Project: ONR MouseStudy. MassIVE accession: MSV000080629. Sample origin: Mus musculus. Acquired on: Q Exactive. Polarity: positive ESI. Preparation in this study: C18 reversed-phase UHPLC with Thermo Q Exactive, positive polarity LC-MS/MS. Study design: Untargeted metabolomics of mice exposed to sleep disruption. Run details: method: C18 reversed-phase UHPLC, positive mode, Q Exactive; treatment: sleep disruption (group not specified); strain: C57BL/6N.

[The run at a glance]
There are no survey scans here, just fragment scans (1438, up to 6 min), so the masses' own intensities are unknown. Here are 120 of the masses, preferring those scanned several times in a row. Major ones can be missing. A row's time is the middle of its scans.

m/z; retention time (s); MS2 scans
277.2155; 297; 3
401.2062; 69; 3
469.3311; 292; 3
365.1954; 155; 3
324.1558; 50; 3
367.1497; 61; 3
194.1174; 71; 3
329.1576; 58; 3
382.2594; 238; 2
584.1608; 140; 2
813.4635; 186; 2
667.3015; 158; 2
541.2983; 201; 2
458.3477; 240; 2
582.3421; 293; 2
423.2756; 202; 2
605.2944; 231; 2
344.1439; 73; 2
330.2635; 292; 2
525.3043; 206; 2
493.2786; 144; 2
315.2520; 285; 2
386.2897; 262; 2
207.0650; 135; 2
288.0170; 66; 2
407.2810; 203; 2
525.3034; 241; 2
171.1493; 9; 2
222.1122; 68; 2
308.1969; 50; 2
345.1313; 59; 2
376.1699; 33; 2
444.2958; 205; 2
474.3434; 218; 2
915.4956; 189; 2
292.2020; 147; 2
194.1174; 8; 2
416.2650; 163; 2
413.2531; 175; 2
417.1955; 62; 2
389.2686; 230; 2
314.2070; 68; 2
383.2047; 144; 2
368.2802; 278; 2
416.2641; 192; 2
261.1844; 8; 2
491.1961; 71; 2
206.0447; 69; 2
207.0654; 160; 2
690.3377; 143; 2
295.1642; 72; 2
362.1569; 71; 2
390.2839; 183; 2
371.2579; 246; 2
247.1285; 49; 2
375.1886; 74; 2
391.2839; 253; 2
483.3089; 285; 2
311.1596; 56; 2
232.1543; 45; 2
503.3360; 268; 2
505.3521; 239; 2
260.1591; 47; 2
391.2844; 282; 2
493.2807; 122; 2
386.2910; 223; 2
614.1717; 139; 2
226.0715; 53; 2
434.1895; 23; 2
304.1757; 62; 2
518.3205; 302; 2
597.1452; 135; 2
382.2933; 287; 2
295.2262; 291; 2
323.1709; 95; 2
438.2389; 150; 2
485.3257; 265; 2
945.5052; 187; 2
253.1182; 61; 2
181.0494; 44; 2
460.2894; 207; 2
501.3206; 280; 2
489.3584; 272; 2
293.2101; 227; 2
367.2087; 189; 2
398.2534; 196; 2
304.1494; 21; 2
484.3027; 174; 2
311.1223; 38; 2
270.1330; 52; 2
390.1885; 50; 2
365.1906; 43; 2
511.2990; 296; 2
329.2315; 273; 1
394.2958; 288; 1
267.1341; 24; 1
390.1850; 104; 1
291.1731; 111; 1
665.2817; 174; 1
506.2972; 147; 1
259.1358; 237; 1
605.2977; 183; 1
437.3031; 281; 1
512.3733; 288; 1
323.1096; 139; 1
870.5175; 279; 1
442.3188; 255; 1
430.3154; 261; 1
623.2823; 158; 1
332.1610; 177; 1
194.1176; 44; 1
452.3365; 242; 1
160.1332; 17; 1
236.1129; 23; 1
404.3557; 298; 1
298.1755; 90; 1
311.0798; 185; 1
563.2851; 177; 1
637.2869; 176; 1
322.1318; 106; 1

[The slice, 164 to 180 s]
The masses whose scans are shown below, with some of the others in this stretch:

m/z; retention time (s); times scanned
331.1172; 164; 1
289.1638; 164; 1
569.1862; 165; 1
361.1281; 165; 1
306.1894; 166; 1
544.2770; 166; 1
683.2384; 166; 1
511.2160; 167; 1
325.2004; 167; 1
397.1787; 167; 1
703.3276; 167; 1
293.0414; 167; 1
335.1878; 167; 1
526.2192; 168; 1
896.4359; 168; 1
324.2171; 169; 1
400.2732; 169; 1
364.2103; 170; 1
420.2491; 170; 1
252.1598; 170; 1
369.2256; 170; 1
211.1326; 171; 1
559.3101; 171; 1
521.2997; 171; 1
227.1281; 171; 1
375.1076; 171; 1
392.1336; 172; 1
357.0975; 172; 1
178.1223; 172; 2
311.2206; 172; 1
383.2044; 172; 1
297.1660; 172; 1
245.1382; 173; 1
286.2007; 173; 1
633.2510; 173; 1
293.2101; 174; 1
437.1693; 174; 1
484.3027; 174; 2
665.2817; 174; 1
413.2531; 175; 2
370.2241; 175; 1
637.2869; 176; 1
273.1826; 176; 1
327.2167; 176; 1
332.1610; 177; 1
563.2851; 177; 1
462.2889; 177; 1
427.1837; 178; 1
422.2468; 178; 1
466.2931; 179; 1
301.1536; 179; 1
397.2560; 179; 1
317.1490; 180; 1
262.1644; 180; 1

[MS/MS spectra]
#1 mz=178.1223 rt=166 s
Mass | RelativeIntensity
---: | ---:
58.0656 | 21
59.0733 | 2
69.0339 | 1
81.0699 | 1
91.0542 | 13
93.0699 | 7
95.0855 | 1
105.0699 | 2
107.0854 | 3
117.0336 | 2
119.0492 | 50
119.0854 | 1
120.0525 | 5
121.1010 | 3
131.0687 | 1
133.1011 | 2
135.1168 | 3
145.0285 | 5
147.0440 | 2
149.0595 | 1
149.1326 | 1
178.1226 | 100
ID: Ion formula C11H16NO+; adduct and structure open. (p = 1.00).
Peak formulas, by exact mass:
- 58.0656: C3H8N+ (C8H8O lost)
- 91.0542: C7H7+ (C4H9NO lost)
- 93.0699: C7H9+ (C4H7NO lost)
- 107.0854: C8H11+ (C3H5NO lost)
- 119.0492: C8H7O+ (C3H9N lost)
- 135.1168: C10H15+ (HNCO lost)
- 178.1226: C11H16NO+ precursor
Chance of each structure for C11H16NO [M]+:
- (2-formylphenyl)methyl-trimethylazanium, C[N+](C)(C)Cc1ccccc1C=O, p=0.16
- trimethyl(phenacyl)azanium, C[N+](C)(C)CC(=O)c1ccccc1, p=0.09
- (3-formylphenyl)methyl-trimethylazanium, C[N+](C)(C)Cc1cccc(C=O)c1, p=0.06
- not listed, p=0.69

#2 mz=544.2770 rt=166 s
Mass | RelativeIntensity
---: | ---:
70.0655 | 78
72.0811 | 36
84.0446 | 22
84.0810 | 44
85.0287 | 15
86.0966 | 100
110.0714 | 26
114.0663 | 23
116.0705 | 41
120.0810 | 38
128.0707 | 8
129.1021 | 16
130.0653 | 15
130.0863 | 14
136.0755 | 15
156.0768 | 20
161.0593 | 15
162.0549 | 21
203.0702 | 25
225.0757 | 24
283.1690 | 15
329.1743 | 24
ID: Best ion formula, uncertain: C27H38N5O7+. (p = 0.54).
Peak formulas, by exact mass:
- 70.0655: C4H8N+
- 72.0811: C4H10N+
- 84.0446: C4H6NO+
- 84.0810: C5H10N+
- 85.0287: C4H5O2+
- 86.0966: C5H12N+
- 110.0714: C5H8N3+
- 114.0663: C4H8N3O+
- 116.0705: C5H10NO2+
- 120.0810: C8H10N+
- 128.0707: C6H10NO2+
- 129.1021: C6H13N2O+
- 130.0653: C9H8N+
- 130.0863: C6H12NO2+
- 136.0755: C8H10NO+
- 156.0768: C6H10N3O2+
- 161.0593: C10H9O2+
- 162.0549: C9H8NO2+
- 203.0702: C12H11O3+
- 283.1690: C19H23O2+
- 329.1743: C20H25O4+

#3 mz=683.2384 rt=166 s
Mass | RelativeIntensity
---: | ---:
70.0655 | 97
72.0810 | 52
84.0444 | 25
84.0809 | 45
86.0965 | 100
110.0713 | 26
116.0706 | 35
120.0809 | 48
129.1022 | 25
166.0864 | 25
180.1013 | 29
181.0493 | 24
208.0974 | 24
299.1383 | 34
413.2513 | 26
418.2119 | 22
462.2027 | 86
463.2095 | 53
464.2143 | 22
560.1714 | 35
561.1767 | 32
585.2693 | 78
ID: Low-mass fragments fit 120.0809 C8H10N+, 116.0706 C5H10NO2+, 86.0965 C5H12N+, 84.0809 C5H10N+, 84.0444 C4H6NO+, 72.0810 C4H10N+, 70.0655 C4H8N+. Possible markers: 120.0809 (phenylalanine immonium), 86.0965 (leucine or isoleucine immonium), 84.0809 (lysine or pipecolate immonium).

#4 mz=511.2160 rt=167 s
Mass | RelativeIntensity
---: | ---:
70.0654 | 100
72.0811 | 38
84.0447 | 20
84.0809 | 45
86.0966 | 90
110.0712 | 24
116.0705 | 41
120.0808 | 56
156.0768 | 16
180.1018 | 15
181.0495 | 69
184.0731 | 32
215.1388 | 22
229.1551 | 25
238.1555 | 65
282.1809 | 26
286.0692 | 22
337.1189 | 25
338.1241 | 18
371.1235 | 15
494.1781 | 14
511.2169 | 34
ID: Low-mass fragments fit 120.0808 C8H10N+, 116.0705 C5H10NO2+, 86.0966 C5H12N+, 84.0809 C5H10N+, 84.0447 C4H6NO+, 72.0811 C4H10N+, 70.0654 C4H8N+. Possible markers: 120.0808 (phenylalanine immonium), 84.0809 (lysine or pipecolate immonium), 84.0447 (glutamate or glutamine fragment).

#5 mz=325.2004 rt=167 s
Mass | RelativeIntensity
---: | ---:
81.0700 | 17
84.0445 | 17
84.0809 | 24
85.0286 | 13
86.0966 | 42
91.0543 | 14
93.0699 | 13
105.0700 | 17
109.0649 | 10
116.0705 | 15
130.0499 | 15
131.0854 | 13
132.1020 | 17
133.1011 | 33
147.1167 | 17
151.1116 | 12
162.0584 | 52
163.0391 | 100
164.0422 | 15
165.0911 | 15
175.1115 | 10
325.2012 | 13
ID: Low-mass fragments fit 147.1167 C11H15+, 133.1011 C10H13+, 131.0854 C10H11+, 116.0705 C5H10NO2+, 105.0700 C8H9+, 93.0699 C7H9+, 91.0543 C7H7+, 86.0966 C5H12N+, 85.0286 C4H5O2+, 84.0809 C5H10N+, 84.0445 C4H6NO+, 81.0700 C6H9+. Possible markers: 86.0966 (leucine or isoleucine immonium), 84.0809 (lysine or pipecolate immonium), 84.0445 (glutamate or glutamine fragment).

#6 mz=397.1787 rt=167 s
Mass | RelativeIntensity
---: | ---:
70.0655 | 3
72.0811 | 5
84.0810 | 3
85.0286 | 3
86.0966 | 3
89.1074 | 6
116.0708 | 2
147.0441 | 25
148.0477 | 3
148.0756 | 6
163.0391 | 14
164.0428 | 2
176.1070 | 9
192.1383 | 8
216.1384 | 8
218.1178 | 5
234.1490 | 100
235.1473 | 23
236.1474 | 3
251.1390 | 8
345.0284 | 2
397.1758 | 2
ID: Best ion formula, uncertain: C19H29N2O5S+. (p = 0.79). Class: Carboxylic acids and derivatives. A better scan would help confirm this.
Peak formulas, by exact mass:
- 72.0811: C4H10N+
- 89.1074: C4H13N2+
- 147.0441: C9H7O2+
- 148.0756: C9H10NO+
- 163.0391: C9H7O3+
- 176.1070: C11H14NO+
- 192.1383: C12H18NO+
- 216.1384: C14H18NO+ (C5H11NO4S lost)
- 218.1178: C13H16NO2+ (C6H13NO3S lost)
- 234.1490: C14H20NO2+ (C5H9NO3S lost)
- 251.1390: C13H19N2O3+ (C6H10O2S lost)
- 397.1758: C19H29N2O5S+ precursor

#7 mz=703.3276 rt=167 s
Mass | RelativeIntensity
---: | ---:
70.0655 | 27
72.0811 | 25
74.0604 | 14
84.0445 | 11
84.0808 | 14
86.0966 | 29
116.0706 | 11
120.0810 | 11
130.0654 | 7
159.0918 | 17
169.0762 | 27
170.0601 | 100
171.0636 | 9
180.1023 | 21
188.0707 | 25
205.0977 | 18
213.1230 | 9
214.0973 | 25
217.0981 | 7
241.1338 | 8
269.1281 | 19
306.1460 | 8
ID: Low-mass fragments fit 159.0918 C10H11N2+, 130.0654 C9H8N+, 120.0810 C8H10N+, 116.0706 C5H10NO2+, 86.0966 C5H12N+, 84.0808 C5H10N+, 84.0445 C4H6NO+, 74.0604 C3H8NO+, 72.0811 C4H10N+, 70.0655 C4H8N+. Possible markers: 159.0918 (tryptophan immonium), 86.0966 (leucine or isoleucine immonium), 70.0655 (proline immonium).

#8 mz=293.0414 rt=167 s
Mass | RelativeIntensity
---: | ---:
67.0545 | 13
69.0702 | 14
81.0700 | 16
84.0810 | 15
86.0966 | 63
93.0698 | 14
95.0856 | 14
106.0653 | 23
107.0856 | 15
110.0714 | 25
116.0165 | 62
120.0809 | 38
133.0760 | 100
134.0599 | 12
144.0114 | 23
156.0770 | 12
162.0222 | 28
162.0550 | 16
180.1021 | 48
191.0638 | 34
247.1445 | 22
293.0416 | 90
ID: Low-mass fragments fit 133.0760 C8H9N2+, 107.0856 C8H11+, 95.0856 C7H11+, 93.0698 C7H9+, 86.0966 C5H12N+, 84.0810 C5H10N+, 81.0700 C6H9+, 69.0702 C5H9+, 67.0545 C5H7+. Possible markers: 86.0966 (leucine or isoleucine immonium). Tentative formulas, best first: C13H13N2O2S2+, score 0.34.

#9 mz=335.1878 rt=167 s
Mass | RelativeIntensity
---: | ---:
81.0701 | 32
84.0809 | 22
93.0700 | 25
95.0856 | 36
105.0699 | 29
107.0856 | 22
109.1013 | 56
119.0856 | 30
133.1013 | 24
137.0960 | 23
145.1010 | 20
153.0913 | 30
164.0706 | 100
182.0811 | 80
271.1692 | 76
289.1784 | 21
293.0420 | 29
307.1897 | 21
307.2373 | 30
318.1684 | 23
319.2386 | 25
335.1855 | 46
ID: Low-mass fragments fit 145.1010 C11H13+, 133.1013 C10H13+, 119.0856 C9H11+, 109.1013 C8H13+, 107.0856 C8H11+, 105.0699 C8H9+, 95.0856 C7H11+, 93.0700 C7H9+, 84.0809 C5H10N+, 81.0701 C6H9+. Possible markers: 84.0809 (lysine or pipecolate immonium).

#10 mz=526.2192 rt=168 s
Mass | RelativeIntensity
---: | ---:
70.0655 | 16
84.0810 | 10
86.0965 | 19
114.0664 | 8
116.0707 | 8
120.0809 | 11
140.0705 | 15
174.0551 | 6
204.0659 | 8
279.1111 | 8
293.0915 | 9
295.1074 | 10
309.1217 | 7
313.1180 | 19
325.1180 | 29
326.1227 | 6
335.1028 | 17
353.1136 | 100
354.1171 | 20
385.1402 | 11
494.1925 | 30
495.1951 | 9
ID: Best ion formula, uncertain: C27H32N3O8+. (p = 0.53).
Peak formulas, by exact mass:
- 70.0655: C4H8N+
- 84.0810: C5H10N+
- 86.0965: C5H12N+
- 114.0664: C4H8N3O+
- 116.0707: C5H10NO2+
- 120.0809: C8H10N+
- 140.0705: C7H10NO2+
- 174.0551: C10H8NO2+
- 204.0659: C11H10NO3+
- 279.1111: C17H15N2O2+
- 293.0915: C17H13N2O3+
- 295.1074: C17H15N2O3+
- 309.1217: C18H17N2O3+
- 313.1180: C17H17N2O4+
- 325.1180: C18H17N2O4+
- 335.1028: C19H15N2O4+ (C8H17NO4 lost)
- 353.1136: C19H17N2O5+ (C8H15NO3 lost)
- 385.1402: C20H21N2O6+ (C7H11NO2 lost)
- 494.1925: C26H28N3O7+ (CH4O lost)

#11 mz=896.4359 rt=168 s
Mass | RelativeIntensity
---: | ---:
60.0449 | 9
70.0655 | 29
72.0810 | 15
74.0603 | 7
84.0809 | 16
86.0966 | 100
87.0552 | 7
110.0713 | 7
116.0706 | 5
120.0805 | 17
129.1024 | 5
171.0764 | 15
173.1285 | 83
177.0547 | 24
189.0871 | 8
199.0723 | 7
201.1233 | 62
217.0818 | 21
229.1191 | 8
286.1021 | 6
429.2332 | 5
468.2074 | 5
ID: Best ion formula, uncertain: C39H62N9O15+. (p = 0.66).
Peak formulas, by exact mass:
- 60.0449: C2H6NO+
- 70.0655: C4H8N+
- 72.0810: C4H10N+
- 74.0603: C3H8NO+
- 84.0809: C5H10N+
- 86.0966: C5H12N+
- 87.0552: C3H7N2O+
- 110.0713: C5H8N3+
- 116.0706: C5H10NO2+
- 120.0805: C8H10N+
- 129.1024: C6H13N2O+
- 171.0764: C7H11N2O3+
- 173.1285: C8H17N2O2+
- 177.0547: C10H9O3+
- 201.1233: C9H17N2O3+

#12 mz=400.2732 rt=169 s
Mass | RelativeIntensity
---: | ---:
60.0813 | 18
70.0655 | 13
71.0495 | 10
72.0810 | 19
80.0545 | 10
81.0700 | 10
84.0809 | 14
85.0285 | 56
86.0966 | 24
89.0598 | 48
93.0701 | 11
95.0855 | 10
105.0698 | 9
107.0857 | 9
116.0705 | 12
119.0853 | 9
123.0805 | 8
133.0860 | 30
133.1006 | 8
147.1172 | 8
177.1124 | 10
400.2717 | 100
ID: Low-mass fragments fit 147.1172 C11H15+, 133.1006 C10H13+, 119.0853 C9H11+, 116.0705 C5H10NO2+, 107.0857 C8H11+, 105.0698 C8H9+, 95.0855 C7H11+, 93.0701 C7H9+, 89.0598 C4H9O2+, 86.0966 C5H12N+, 85.0285 C4H5O2+, 84.0809 C5H10N+, 81.0700 C6H9+, 72.0810 C4H10N+, 70.0655 C4H8N+, 60.0813 C3H10N+. Possible markers: 89.0598 (polyethylene glycol unit), 86.0966 (leucine or isoleucine immonium), 85.0285 (the acylcarnitine marker).

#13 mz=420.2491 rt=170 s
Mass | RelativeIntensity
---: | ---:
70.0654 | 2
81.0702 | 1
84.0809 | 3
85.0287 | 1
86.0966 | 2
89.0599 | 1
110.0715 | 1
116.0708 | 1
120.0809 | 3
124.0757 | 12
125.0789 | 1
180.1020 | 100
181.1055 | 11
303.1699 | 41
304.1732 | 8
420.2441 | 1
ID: Tentative formulas, best first: C22H34N3O5+, score 0.25.

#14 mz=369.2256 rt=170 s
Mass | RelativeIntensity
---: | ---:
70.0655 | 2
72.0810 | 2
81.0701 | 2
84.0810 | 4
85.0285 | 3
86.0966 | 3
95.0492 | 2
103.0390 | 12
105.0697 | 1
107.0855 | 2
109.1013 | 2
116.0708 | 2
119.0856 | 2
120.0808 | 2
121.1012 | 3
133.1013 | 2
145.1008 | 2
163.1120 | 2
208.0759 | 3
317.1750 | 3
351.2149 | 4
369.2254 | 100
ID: Mass differences fit H2O to 351.2149. Low-mass fragments fit 145.1008 C11H13+, 133.1013 C10H13+, 120.0808 C8H10N+, 119.0856 C9H11+, 116.0708 C5H10NO2+, 109.1013 C8H13+, 107.0855 C8H11+, 105.0697 C8H9+, 103.0390 C4H7O3+, 86.0966 C5H12N+, 85.0285 C4H5O2+, 84.0810 C5H10N+, 81.0701 C6H9+, 72.0810 C4H10N+, 70.0655 C4H8N+. Possible markers: 86.0966 (leucine or isoleucine immonium), 84.0810 (lysine or pipecolate immonium), 70.0655 (proline immonium).

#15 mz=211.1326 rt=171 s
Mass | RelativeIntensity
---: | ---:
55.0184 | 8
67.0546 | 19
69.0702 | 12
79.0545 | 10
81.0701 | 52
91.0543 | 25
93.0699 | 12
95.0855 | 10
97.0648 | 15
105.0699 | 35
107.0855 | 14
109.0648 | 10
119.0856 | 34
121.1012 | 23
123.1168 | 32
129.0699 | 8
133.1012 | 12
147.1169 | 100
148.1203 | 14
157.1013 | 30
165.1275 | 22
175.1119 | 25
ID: A weak lead: FA 12:2;O2, C12H20O4, [M+H-H2O]+. (p = 0.51).
Peak formulas, by exact mass:
- 55.0184: C3H3O+ (C9H16O2 lost)
- 67.0546: C5H7+ (C7H12O3 lost)
- 69.0702: C5H9+ (C7H10O3 lost)
- 79.0545: C6H7+ (C6H12O3 lost)
- 81.0701: C6H9+ (C6H10O3 lost)
- 91.0543: C7H7+ (C5H12O3 lost)
- 93.0699: C7H9+ (C5H10O3 lost)
- 95.0855: C7H11+ (C5H8O3 lost)
- 97.0648: C6H9O+ (C6H10O2 lost)
- 105.0699: C8H9+ (C4H10O3 lost)
- 107.0855: C8H11+ (C4H8O3 lost)
- 109.0648: C7H9O+ (C5H10O2 lost)
- 119.0856: C9H11+ (C3H8O3 lost)
- 123.1168: C9H15+ (C3H4O3 lost)
- 129.0699: C10H9+
- 133.1012: C10H13+ (C2H6O3 lost)
- 147.1169: C11H15+ (CH2O2 + H2O lost)
- 157.1013: C12H13+ (3 H2O lost)
- 165.1275: C11H17O+ (CH2O2 lost)
- 175.1119: C12H15O+ (2 H2O lost)

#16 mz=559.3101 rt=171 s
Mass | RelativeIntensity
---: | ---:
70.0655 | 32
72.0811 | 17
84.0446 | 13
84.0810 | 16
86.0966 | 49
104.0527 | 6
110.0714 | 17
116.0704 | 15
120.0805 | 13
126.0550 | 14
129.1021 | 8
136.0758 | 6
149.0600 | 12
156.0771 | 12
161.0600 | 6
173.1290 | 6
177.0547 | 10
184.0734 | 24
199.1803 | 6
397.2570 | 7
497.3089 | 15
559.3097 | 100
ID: Mass differences fit C6H10O5 to 397.2570. Low-mass fragments fit 120.0805 C8H10N+, 116.0704 C5H10NO2+, 86.0966 C5H12N+, 84.0810 C5H10N+, 84.0446 C4H6NO+, 72.0811 C4H10N+, 70.0655 C4H8N+. Possible markers: 120.0805 (phenylalanine immonium), 84.0810 (lysine or pipecolate immonium), 84.0446 (glutamate or glutamine fragment).

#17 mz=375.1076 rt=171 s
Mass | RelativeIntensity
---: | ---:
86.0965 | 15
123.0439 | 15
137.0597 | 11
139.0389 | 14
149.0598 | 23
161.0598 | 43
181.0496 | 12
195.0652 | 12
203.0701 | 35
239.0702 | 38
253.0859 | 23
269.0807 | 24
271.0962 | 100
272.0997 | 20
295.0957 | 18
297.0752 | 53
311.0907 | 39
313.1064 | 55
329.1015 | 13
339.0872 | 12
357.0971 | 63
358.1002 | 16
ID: Mass differences fit H2O to 357.0971, 2 H2O to 339.0872, CH2O2 to 329.1015, CH2O2 + H2O to 311.0907. Low-mass fragments fit 86.0965 C5H12N+. Tentative formulas, best first: C20H15N4O4+, score 0.08.

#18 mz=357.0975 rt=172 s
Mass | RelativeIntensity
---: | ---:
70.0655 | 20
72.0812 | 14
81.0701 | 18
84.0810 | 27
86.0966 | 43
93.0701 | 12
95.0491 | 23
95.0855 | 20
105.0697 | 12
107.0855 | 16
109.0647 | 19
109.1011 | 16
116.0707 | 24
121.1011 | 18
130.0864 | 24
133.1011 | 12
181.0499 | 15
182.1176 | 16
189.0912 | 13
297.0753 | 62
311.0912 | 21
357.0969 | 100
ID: Mass differences fit CH2O2 to 311.0912, C2H4O2 to 297.0753. Low-mass fragments fit 133.1011 C10H13+, 116.0707 C5H10NO2+, 109.1011 C8H13+, 107.0855 C8H11+, 105.0697 C8H9+, 95.0855 C7H11+, 93.0701 C7H9+, 86.0966 C5H12N+, 84.0810 C5H10N+, 81.0701 C6H9+, 72.0812 C4H10N+, 70.0655 C4H8N+. Possible markers: 86.0966 (leucine or isoleucine immonium), 84.0810 (lysine or pipecolate immonium), 70.0655 (proline immonium). Tentative formulas, best first: C20H13N4O3+, score 0.60.

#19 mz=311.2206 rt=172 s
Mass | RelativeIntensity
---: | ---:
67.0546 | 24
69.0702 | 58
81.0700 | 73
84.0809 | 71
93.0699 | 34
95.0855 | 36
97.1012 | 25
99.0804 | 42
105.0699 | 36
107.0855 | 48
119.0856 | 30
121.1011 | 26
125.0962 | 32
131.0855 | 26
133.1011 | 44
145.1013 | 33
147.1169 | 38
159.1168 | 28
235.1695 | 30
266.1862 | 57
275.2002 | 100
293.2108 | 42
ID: Mass differences fit H2O to 293.2108, 2 H2O to 275.2002. Low-mass fragments fit 147.1169 C11H15+, 133.1011 C10H13+, 119.0856 C9H11+, 107.0855 C8H11+, 105.0699 C8H9+, 97.1012 C7H13+, 95.0855 C7H11+, 93.0699 C7H9+, 84.0809 C5H10N+, 81.0700 C6H9+, 69.0702 C5H9+, 67.0546 C5H7+. Possible markers: 84.0809 (lysine or pipecolate immonium).

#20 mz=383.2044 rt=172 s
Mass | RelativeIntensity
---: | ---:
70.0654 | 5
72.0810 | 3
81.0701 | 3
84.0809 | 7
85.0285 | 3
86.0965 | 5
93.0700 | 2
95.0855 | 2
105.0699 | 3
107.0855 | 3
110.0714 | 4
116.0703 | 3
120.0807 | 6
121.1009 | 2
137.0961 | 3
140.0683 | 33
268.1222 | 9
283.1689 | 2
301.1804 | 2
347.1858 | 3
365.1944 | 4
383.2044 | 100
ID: Mass differences fit H2O to 365.1944. Low-mass fragments fit 120.0807 C8H10N+, 116.0703 C5H10NO2+, 107.0855 C8H11+, 105.0699 C8H9+, 95.0855 C7H11+, 93.0700 C7H9+, 86.0965 C5H12N+, 85.0285 C4H5O2+, 84.0809 C5H10N+, 81.0701 C6H9+, 72.0810 C4H10N+, 70.0654 C4H8N+. Possible markers: 120.0807 (phenylalanine immonium), 86.0965 (leucine or isoleucine immonium), 84.0809 (lysine or pipecolate immonium). Tentative formulas, best first: C14H32N4O6P+, score 0.19.

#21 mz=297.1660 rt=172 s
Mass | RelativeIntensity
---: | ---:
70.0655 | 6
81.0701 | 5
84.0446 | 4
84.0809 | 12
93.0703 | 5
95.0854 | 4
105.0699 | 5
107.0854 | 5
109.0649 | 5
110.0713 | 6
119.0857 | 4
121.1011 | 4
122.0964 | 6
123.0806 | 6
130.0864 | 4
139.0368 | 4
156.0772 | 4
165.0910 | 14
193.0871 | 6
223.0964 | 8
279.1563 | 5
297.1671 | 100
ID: Mass differences fit H2O to 279.1563. Low-mass fragments fit 119.0857 C9H11+, 107.0854 C8H11+, 105.0699 C8H9+, 95.0854 C7H11+, 93.0703 C7H9+, 84.0809 C5H10N+, 84.0446 C4H6NO+, 81.0701 C6H9+, 70.0655 C4H8N+. Possible markers: 84.0809 (lysine or pipecolate immonium), 84.0446 (glutamate or glutamine fragment), 70.0655 (proline immonium).

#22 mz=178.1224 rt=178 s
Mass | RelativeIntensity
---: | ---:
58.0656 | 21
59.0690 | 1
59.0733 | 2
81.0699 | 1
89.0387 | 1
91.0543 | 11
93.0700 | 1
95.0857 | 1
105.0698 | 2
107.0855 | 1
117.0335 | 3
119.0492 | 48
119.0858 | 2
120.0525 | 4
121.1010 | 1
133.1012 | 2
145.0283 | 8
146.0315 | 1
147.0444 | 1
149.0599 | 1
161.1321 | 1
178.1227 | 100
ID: Ion formula C11H16NO+; adduct and structure open. (p = 1.00).
Peak formulas, by exact mass:
- 58.0656: C3H8N+ (C8H8O lost)
- 91.0543: C7H7+ (C4H9NO lost)
- 119.0492: C8H7O+ (C3H9N lost)
- 119.0858: C9H11+ (C2H5NO lost)
- 178.1227: C11H16NO+ precursor
Chance of each structure for C11H16NO [M]+:
- (2-formylphenyl)methyl-trimethylazanium, C[N+](C)(C)Cc1ccccc1C=O, p=0.16
- trimethyl(phenacyl)azanium, C[N+](C)(C)CC(=O)c1ccccc1, p=0.09
- (3-formylphenyl)methyl-trimethylazanium, C[N+](C)(C)Cc1cccc(C=O)c1, p=0.06
- not listed, p=0.69

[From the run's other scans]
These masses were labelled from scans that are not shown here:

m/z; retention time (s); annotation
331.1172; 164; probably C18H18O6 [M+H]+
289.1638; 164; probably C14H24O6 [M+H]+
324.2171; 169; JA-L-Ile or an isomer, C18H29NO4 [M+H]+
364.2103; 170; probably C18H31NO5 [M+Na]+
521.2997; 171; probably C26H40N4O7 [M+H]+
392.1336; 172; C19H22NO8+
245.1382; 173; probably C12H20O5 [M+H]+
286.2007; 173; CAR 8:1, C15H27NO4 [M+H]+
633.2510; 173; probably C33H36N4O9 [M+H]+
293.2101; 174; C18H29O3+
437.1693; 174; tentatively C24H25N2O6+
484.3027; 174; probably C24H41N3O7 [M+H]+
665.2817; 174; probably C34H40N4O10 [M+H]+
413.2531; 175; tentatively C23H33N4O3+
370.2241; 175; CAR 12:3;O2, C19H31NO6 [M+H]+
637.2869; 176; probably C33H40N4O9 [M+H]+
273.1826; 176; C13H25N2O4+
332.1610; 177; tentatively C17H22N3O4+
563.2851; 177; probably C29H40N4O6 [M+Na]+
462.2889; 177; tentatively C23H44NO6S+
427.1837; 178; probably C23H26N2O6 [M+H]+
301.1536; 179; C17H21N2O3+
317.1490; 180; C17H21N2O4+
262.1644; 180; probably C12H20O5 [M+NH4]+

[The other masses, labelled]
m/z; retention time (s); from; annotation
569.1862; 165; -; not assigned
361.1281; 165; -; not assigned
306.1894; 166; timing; probably [M+NH4]+ of the molecule that gives 289.1638 (C14H24O6)
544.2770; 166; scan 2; tentatively C27H38N5O7+
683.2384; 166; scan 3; not assigned
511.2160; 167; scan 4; not assigned
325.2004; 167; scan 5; not assigned
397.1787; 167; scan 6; tentatively C19H29N2O5S+
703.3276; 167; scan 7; not assigned
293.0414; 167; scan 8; not assigned
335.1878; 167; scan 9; not assigned
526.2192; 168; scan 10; tentatively C27H32N3O8+
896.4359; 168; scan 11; tentatively C39H62N9O15+
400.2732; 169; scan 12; not assigned
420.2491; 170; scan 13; not assigned
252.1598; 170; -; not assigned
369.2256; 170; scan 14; not assigned
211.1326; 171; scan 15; tentatively FA 12:2;O2, C12H20O4 [M+H-H2O]+
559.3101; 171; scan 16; not assigned
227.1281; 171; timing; probably [M+H-H2O]+ of the molecule that gives 245.1382 (C12H20O5)
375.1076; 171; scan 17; not assigned
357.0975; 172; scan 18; not assigned
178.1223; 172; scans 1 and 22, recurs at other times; C11H16NO+ (perhaps background, or a peak's tail)
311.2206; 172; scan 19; not assigned
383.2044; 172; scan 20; not assigned
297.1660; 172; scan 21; not assigned
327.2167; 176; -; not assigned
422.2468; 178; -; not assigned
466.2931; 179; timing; probably [M+H-H2O]+ of the molecule that gives 484.3027 (C24H41N3O7)
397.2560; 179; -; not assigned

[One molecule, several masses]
- At 164 s, 2 masses probably come from one molecule, C14H24O6: 289.1638 [M+H]+ and 306.1894 [M+NH4]+.
- At 173 s, 2 masses probably come from one molecule, C12H20O5: 245.1382 [M+H]+ and 227.1281 [M+H-H2O]+.
- At 174 s, 2 masses probably come from one molecule, C24H41N3O7: 484.3027 [M+H]+ and 466.2931 [M+H-H2O]+.